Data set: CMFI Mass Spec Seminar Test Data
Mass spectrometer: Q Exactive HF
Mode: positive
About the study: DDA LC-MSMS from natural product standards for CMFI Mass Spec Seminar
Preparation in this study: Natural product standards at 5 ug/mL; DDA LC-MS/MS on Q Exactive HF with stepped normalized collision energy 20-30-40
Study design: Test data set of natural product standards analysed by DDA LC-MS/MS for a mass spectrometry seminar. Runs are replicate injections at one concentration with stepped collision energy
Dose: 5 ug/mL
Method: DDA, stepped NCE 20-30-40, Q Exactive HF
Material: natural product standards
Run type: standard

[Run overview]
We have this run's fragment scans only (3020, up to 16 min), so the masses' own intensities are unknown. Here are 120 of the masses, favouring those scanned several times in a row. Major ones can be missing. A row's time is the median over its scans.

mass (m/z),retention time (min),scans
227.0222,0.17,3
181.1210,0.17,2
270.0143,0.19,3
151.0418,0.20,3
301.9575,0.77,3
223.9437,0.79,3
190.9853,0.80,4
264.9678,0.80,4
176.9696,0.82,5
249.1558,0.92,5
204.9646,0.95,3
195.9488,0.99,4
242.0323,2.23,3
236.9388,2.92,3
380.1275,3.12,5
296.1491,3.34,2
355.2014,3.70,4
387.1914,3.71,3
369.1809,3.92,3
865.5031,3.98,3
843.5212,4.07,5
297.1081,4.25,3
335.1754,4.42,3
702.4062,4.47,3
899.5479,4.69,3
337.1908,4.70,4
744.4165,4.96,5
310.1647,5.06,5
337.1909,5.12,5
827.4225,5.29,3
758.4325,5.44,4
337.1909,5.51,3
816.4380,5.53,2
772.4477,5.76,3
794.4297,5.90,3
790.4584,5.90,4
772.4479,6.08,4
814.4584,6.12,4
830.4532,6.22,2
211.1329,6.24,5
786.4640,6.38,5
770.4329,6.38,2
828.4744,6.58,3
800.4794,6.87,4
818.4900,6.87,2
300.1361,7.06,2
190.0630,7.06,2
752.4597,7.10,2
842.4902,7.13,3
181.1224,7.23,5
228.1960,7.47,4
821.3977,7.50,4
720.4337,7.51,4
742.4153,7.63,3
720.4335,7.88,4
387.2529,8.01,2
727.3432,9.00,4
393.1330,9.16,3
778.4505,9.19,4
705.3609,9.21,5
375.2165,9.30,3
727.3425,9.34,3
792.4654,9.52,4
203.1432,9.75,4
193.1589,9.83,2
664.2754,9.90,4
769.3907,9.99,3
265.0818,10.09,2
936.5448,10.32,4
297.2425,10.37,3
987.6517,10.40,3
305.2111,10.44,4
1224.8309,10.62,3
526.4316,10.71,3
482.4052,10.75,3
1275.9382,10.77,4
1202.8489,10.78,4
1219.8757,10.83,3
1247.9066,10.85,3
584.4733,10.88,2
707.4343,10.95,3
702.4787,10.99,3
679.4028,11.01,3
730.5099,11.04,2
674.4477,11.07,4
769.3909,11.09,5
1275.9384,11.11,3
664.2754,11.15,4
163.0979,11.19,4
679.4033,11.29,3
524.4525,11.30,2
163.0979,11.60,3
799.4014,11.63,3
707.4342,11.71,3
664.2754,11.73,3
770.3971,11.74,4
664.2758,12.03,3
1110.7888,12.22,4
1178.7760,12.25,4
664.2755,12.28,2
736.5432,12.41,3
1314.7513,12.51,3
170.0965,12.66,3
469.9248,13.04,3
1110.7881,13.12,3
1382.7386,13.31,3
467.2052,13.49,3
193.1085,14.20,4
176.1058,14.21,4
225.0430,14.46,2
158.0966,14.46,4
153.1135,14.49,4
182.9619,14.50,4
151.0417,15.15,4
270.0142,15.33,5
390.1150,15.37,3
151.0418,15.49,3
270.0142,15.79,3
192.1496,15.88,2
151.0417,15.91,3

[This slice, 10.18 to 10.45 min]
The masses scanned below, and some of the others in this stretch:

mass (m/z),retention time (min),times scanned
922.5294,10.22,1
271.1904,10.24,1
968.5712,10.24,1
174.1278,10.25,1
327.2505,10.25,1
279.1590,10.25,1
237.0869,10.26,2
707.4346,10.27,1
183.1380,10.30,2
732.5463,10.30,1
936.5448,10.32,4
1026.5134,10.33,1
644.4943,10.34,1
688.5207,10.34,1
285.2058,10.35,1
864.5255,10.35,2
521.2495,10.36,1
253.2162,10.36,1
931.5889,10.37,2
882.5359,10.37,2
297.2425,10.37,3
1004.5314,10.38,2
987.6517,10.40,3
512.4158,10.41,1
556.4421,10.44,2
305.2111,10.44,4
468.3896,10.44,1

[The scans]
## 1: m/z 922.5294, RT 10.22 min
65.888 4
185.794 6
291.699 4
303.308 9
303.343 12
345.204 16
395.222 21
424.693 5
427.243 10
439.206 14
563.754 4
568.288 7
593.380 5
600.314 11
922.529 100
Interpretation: Tentatively COC1CC(CC(C)C2CC(=O)C(C)C=C(C)C(O)C(OC)C(=O)C(C)CC(C)C=CC=CC=C(C)C(O)CC3CCC(C)C(O)(O3)C(=O)C(=O)N3CCCCC3C(=O)O2)CCC1O or a related isomer (C50H77NO13, [M+Na]+). (p = 0.52).
Ranked candidates for C50H77NO13 [M+Na]+: COC1CC(CC(C)C2CC(=O)C(C)C=C(C)C(O)C(OC)C(=O)C(C)CC(C)C=CC=CC=C(C)C(O)CC3CCC(C)C(O)(O3)C(=O)C(=O)N3CCCCC3C(=O)O2)CCC1O 0.13 | COC1CC2CCC(C)C(O)(O2)C(=O)C(=O)N2CCCC2C(=O)OC(C(C)CC2CCC(O)C(OC)C2)CC(=O)C(C)C=C(C)C(O)C(OC)C(=O)C(C)CC(C)C=CC=CC=C1C 0.08 | COC1CC2CCC(C)C(O)(O2)C(=O)C(=O)N2CCCC2C(=O)OC(C(C)CC2CCC(O)C(OC)C2)CC(=O)C(C)=CC(C)C(O)C(OC)C(=O)C(C)CC(C)C=CC=CC=C1C 0.07 | COC1CC(CC(C)C2CC(=O)C(C)=CC(C)C(O)C(OC)C(=O)C(C)CC(C)C=CC=CC=C(C)C(O)CC3CCC(C)C(O)(O3)C(=O)C(=O)N3CCCCC3C(=O)O2)CCC1O 0.04 | COC1CC2CCC(C)C(O)(O2)C(=O)C(=O)N2CCCCC2C(=O)OC(C(C)CC2CCC(O)C(OC)C2)CC(=O)C(C)C=C(C)C(O)C(OC)C(=O)CCC(C)C=CC=CC=C1C 0.04 | other 0.64

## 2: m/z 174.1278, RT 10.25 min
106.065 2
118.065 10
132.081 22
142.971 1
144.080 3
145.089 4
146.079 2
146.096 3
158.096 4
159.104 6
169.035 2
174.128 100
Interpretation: Precursor loses C2H4 to 146.096, C3H6 to 132.081, C4H8 to 118.065. Likely 2,2,4-Trimethyl-1,2-dihydroquinoline, CC1=CC(C)(C)Nc2ccccc21 or a close isomer (C12H15N, [M+H]+). (p = 0.72). Class: Quinolines and derivatives.
Ranked candidates for C12H15N [M+H]+: 2,2,4-Trimethyl-1,2-dihydroquinoline, CC1=CC(C)(C)Nc2ccccc21 0.43 | other 0.57

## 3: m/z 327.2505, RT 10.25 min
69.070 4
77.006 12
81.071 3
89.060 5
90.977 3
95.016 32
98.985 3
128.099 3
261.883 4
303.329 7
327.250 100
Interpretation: Small ions: 89.060 C4H9O2+, 69.070 C5H9+. Commonly read as 89.060 (polyethylene glycol unit), though other structures fit. No formula scored well. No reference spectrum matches.

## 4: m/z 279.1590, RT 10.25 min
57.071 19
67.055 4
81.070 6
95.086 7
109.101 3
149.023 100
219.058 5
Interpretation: Assigned ions: 149.023 C8H5O3+, 95.086 C7H11+, 57.071 C4H9+. Tentatively Dibutyl phthalate, CCCCOC(=O)c1ccccc1C(=O)OCCCC or a related isomer (C16H22O4, [M+H]+). (p = 0.66) Class: Benzene and substituted derivatives.

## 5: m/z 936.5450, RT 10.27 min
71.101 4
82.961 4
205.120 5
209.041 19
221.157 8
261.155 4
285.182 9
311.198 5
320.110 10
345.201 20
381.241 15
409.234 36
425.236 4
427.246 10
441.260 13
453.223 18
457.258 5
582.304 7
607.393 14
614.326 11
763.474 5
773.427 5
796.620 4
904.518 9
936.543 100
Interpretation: Precursor loses CH4O to 904.518. The ion is C51H79NNaO13+. (p = 1.00)

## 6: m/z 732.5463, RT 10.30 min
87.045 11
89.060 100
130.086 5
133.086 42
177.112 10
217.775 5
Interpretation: Tentatively CCCCCCCCCCCCOCCOCCOCCOCCOCCOCCOCCOCCOCCOCCOCCOCCO or a related isomer (C36H74O13, [M+NH4]+). (p = 0.59) Class: Organooxygen compounds.

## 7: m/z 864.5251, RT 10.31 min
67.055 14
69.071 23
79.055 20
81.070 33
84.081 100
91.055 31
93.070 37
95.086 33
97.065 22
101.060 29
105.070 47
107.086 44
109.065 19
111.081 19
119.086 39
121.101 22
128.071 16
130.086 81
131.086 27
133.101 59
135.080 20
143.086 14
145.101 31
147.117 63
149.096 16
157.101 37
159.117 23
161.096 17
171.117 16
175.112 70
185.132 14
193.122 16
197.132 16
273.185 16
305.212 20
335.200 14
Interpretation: Assigned product ions: 130.086 C6H12NO2+, 84.081 C5H10N+. Best ion formula, uncertain: C50H74NO11+. (p = 0.69).
Ranked candidates for C50H77NO13 [M+H-2H2O]+: COC1CC(CC(C)C2CC(=O)C(C)C=C(C)C(O)C(OC)C(=O)C(C)CC(C)C=CC=CC=C(C)C(O)CC3CCC(C)C(O)(O3)C(=O)C(=O)N3CCCCC3C(=O)O2)CCC1O 0.17 | 41-O-demethylrapamycin, COC1CC2CCC(C)C(O)(O2)C(=O)C(=O)N2CCCCC2C(=O)OC(C(C)CC2CCC(O)C(O)C2)CC(=O)C(C)C=C(C)C(O)C(OC)C(=O)C(C)CC(C)C=CC=CC=C1C 0.03 | other 0.80

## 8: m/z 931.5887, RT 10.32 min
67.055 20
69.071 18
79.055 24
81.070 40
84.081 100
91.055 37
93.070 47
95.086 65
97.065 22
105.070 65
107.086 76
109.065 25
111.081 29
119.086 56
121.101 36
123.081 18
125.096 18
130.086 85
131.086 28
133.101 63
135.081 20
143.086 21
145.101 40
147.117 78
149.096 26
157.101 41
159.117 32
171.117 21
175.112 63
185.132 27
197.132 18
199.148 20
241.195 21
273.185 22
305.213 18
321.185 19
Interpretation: Likely Rapamycin, COC1CC2CCC(C)C(O)(O2)C(=O)C(=O)N2CCCCC2C(=O)OC(C(C)CC2CCC(O)C(OC)C2)CC(=O)C(C)C=C(C)C(O)C(OC)C(=O)C(C)CC(C)C=CC=CC=C1C (C51H79NO13, [M+NH4]+). (p = 0.78). Class: Peptidomimetics.
Ranked candidates for C51H79NO13 [M+NH4]+: Rapamycin, COC1CC2CCC(C)C(O)(O2)C(=O)C(=O)N2CCCCC2C(=O)OC(C(C)CC2CCC(O)C(OC)C2)CC(=O)C(C)C=C(C)C(O)C(OC)C(=O)C(C)CC(C)C=CC=CC=C1C 0.78 | Seco Rapamycin, COC(CC1CCC(C)C(O)(C(=O)C(=O)N2CCCCC2C(=O)O)O1)C(C)=CC=CC=CC(C)CC(C)C(=O)C(OC)C(O)C(C)=CC(C)C(=O)C=CC(C)CC1CCC(O)C(OC)C1 0.04 | other 0.18

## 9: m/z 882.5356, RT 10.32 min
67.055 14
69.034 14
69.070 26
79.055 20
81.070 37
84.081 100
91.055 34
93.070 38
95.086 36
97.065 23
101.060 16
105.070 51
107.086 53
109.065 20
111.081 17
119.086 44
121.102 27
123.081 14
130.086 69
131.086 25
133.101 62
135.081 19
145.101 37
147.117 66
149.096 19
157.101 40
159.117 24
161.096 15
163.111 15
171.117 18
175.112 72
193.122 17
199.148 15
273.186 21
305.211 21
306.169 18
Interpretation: Best ion formula, uncertain: C50H76NO12+. (p = 0.81).
Ranked candidates: COC1CC(CC(C)C2CC(=O)C(C)=CC(C)C(O)C(OC)C(=O)C(C)CC(C)C=CC=CC=C(C)C(O)CC3CCC(C)C(O)(O3)C(=O)C(=O)N3CCCCC3C(=O)O2)CCC1O as [M+H-H2O]+ 0.18 | COC1CC(CC(C)C2CC(=O)C(C)C=C(C)C(O)C(OC)C(=O)C(C)CC(C)C=CC=CC=C(C)C=CC3CCC(C)C(O)(O3)C(=O)C(=O)N3CCCCC3C(=O)O2)CCC1O as [M+H]+ 0.05 | 41-O-demethylrapamycin, COC1CC2CCC(C)C(O)(O2)C(=O)C(=O)N2CCCCC2C(=O)OC(C(C)CC2CCC(O)C(O)C2)CC(=O)C(C)C=C(C)C(O)C(OC)C(=O)C(C)CC(C)C=CC=CC=C1C as [M+H-H2O]+ 0.03 | other 0.74

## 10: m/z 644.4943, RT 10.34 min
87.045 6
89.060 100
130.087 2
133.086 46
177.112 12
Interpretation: Assigned product ions: 177.112 C8H17O4+, 133.086 C6H13O3+, 89.060 C4H9O2+, 87.045 C4H7O2+. Ion C32H70NO11+, likely [M+NH4]+ of C32H66O11; structure open. (p = 0.88).
Ranked candidates for C32H66O11 [M+NH4]+: CCCCCCCCCCCCOCCOCCOCCOCCOCCOCCOCCOCCOCCOCCO 0.37 | CC(C)CC(C)CC(CC(C)C)OCCOCCOCCOCCOCCOCCOCCOCCOCCOCCO 0.06 | CCCCCCCCCCC(C)OCCOCCOCCOCCOCCOCCOCCOCCOCCOCCO (in silico) 0.04 | other 0.53

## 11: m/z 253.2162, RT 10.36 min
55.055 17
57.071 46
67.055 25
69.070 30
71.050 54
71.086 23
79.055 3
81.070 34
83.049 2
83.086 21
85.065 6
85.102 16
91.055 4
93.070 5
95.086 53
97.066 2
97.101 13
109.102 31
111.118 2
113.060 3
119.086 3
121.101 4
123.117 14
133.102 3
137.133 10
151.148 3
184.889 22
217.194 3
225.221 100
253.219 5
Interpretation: The ion is C16H29O2+. (p = 1.00) Class: Fatty Acyls.

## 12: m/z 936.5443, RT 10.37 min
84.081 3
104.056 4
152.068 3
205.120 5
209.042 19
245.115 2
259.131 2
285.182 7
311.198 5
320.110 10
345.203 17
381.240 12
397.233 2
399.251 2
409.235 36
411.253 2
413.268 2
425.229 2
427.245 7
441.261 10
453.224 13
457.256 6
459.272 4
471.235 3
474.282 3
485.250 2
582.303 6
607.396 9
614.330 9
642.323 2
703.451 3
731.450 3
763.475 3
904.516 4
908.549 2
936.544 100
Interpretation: Comes out with scan 8, and the two masses fit one molecule, C51H79NO13, as [M+NH4]+ there and [M+Na]+ here. So this ion is probably C51H79NNaO13+.

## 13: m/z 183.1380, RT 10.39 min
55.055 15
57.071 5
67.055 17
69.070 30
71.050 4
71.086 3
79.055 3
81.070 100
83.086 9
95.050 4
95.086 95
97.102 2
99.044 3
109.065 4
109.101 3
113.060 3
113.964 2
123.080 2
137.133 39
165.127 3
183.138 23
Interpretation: Assigned product ions: 137.133 C10H17+, 95.086 C7H11+, 81.070 C6H9+. The ion is C11H19O2+. (p = 1.00)

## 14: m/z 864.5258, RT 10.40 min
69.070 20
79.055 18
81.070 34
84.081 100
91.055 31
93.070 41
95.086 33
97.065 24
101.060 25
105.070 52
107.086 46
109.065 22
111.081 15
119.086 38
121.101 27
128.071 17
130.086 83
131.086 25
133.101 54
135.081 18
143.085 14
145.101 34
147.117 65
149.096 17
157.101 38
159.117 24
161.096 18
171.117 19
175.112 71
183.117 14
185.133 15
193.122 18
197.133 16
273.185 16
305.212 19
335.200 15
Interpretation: Assigned product ions: 130.086 C6H12NO2+, 84.081 C5H10N+. Best ion formula, uncertain: C50H74NO11+. (p = 0.69).
Ranked candidates for C50H77NO13 [M+H-2H2O]+: COC1CC(CC(C)C2CC(=O)C(C)C=C(C)C(O)C(OC)C(=O)C(C)CC(C)C=CC=CC=C(C)C(O)CC3CCC(C)C(O)(O3)C(=O)C(=O)N3CCCCC3C(=O)O2)CCC1O 0.17 | 41-O-demethylrapamycin, COC1CC2CCC(C)C(O)(O2)C(=O)C(=O)N2CCCCC2C(=O)OC(C(C)CC2CCC(O)C(O)C2)CC(=O)C(C)C=C(C)C(O)C(OC)C(=O)C(C)CC(C)C=CC=CC=C1C 0.03 | other 0.80

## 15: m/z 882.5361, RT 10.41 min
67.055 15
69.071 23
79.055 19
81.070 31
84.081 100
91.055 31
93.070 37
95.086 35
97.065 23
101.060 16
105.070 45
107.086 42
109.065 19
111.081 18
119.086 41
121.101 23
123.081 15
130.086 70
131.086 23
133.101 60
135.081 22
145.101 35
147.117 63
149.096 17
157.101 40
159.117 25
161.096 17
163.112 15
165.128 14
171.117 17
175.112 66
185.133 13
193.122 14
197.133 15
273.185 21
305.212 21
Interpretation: Best ion formula, uncertain: C50H76NO12+. (p = 0.81).
Ranked candidates: COC1CC(CC(C)C2CC(=O)C(C)=CC(C)C(O)C(OC)C(=O)C(C)CC(C)C=CC=CC=C(C)C(O)CC3CCC(C)C(O)(O3)C(=O)C(=O)N3CCCCC3C(=O)O2)CCC1O as [M+H-H2O]+ 0.18 | COC1CC(CC(C)C2CC(=O)C(C)C=C(C)C(O)C(OC)C(=O)C(C)CC(C)C=CC=CC=C(C)C=CC3CCC(C)C(O)(O3)C(=O)C(=O)N3CCCCC3C(=O)O2)CCC1O as [M+H]+ 0.05 | 41-O-demethylrapamycin, COC1CC2CCC(C)C(O)(O2)C(=O)C(=O)N2CCCCC2C(=O)OC(C(C)CC2CCC(O)C(O)C2)CC(=O)C(C)C=C(C)C(O)C(OC)C(=O)C(C)CC(C)C=CC=CC=C1C as [M+H-H2O]+ 0.03 | other 0.74

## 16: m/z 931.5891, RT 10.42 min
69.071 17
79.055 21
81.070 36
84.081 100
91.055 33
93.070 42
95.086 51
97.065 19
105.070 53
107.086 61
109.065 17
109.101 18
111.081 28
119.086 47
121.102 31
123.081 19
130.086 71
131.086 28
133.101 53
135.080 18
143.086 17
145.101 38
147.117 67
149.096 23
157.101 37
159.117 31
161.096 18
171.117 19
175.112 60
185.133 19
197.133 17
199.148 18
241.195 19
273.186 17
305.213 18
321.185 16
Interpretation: Likely Rapamycin, COC1CC2CCC(C)C(O)(O2)C(=O)C(=O)N2CCCCC2C(=O)OC(C(C)CC2CCC(O)C(OC)C2)CC(=O)C(C)C=C(C)C(O)C(OC)C(=O)C(C)CC(C)C=CC=CC=C1C (C51H79NO13, [M+NH4]+). (p = 0.78). Class: Peptidomimetics.
Ranked candidates for C51H79NO13 [M+NH4]+: Rapamycin, COC1CC2CCC(C)C(O)(O2)C(=O)C(=O)N2CCCCC2C(=O)OC(C(C)CC2CCC(O)C(OC)C2)CC(=O)C(C)C=C(C)C(O)C(OC)C(=O)C(C)CC(C)C=CC=CC=C1C 0.78 | Seco Rapamycin, COC(CC1CCC(C)C(O)(C(=O)C(=O)N2CCCCC2C(=O)O)O1)C(C)=CC=CC=CC(C)CC(C)C(=O)C(OC)C(O)C(C)=CC(C)C(=O)C=CC(C)CC1CCC(O)C(OC)C1 0.04 | other 0.18

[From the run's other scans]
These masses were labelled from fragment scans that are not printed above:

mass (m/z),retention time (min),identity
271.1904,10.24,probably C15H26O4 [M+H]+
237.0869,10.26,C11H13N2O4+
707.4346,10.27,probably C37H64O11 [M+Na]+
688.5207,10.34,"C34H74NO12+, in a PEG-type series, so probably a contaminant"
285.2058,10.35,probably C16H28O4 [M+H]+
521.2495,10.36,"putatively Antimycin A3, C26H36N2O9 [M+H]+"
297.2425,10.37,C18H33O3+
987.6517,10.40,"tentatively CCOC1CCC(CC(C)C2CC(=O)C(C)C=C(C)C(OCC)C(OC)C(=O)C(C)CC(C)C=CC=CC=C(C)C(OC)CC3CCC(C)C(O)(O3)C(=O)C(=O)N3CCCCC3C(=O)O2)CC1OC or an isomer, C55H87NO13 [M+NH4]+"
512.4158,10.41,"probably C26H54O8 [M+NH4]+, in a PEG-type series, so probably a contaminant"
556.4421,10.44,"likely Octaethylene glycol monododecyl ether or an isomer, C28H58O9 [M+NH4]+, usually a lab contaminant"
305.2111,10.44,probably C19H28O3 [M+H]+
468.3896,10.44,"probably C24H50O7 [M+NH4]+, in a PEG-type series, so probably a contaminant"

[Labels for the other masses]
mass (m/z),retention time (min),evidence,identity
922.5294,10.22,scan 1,"tentatively COC1CC(CC(C)C2CC(=O)C(C)C=C(C)C(O)C(OC)C(=O)C(C)CC(C)C=CC=CC=C(C)C(O)CC3CCC(C)C(O)(O3)C(=O)C(=O)N3CCCCC3C(=O)O2)CCC1O or an isomer, C50H77NO13 [M+Na]+"
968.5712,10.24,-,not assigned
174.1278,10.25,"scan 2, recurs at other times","likely 2,2,4-Trimethyl-1,2-dihydroquinoline or an isomer, C12H15N [M+H]+, usually a lab contaminant (perhaps background, or a peak's tail)"
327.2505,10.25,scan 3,not assigned
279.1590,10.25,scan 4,"tentatively Dibutyl phthalate or an isomer, C16H22O4 [M+H]+, usually a lab contaminant"
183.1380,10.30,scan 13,C11H19O2+
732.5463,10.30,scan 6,"tentatively CCCCCCCCCCCCOCCOCCOCCOCCOCCOCCOCCOCCOCCOCCOCCOCCO or an isomer, C36H74O13 [M+NH4]+, usually a lab contaminant"
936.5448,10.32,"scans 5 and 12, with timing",probably [M+Na]+ of the molecule that gives 931.5889 (likely Rapamycin)
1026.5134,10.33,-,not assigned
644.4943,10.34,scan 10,"probably C32H66O11 [M+NH4]+, in a PEG-type series, so probably a contaminant"
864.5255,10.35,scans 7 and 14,tentatively C50H74NO11+
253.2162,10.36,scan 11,C16H29O2+
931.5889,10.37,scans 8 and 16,"likely Rapamycin, C51H79NO13 [M+NH4]+"
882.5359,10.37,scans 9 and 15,tentatively C50H76NO12+
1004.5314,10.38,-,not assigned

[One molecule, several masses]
- At 10.37 min, 2 masses probably come from one molecule, likely Rapamycin (C51H79NO13): 931.5889 [M+NH4]+ and 936.5448 [M+Na]+.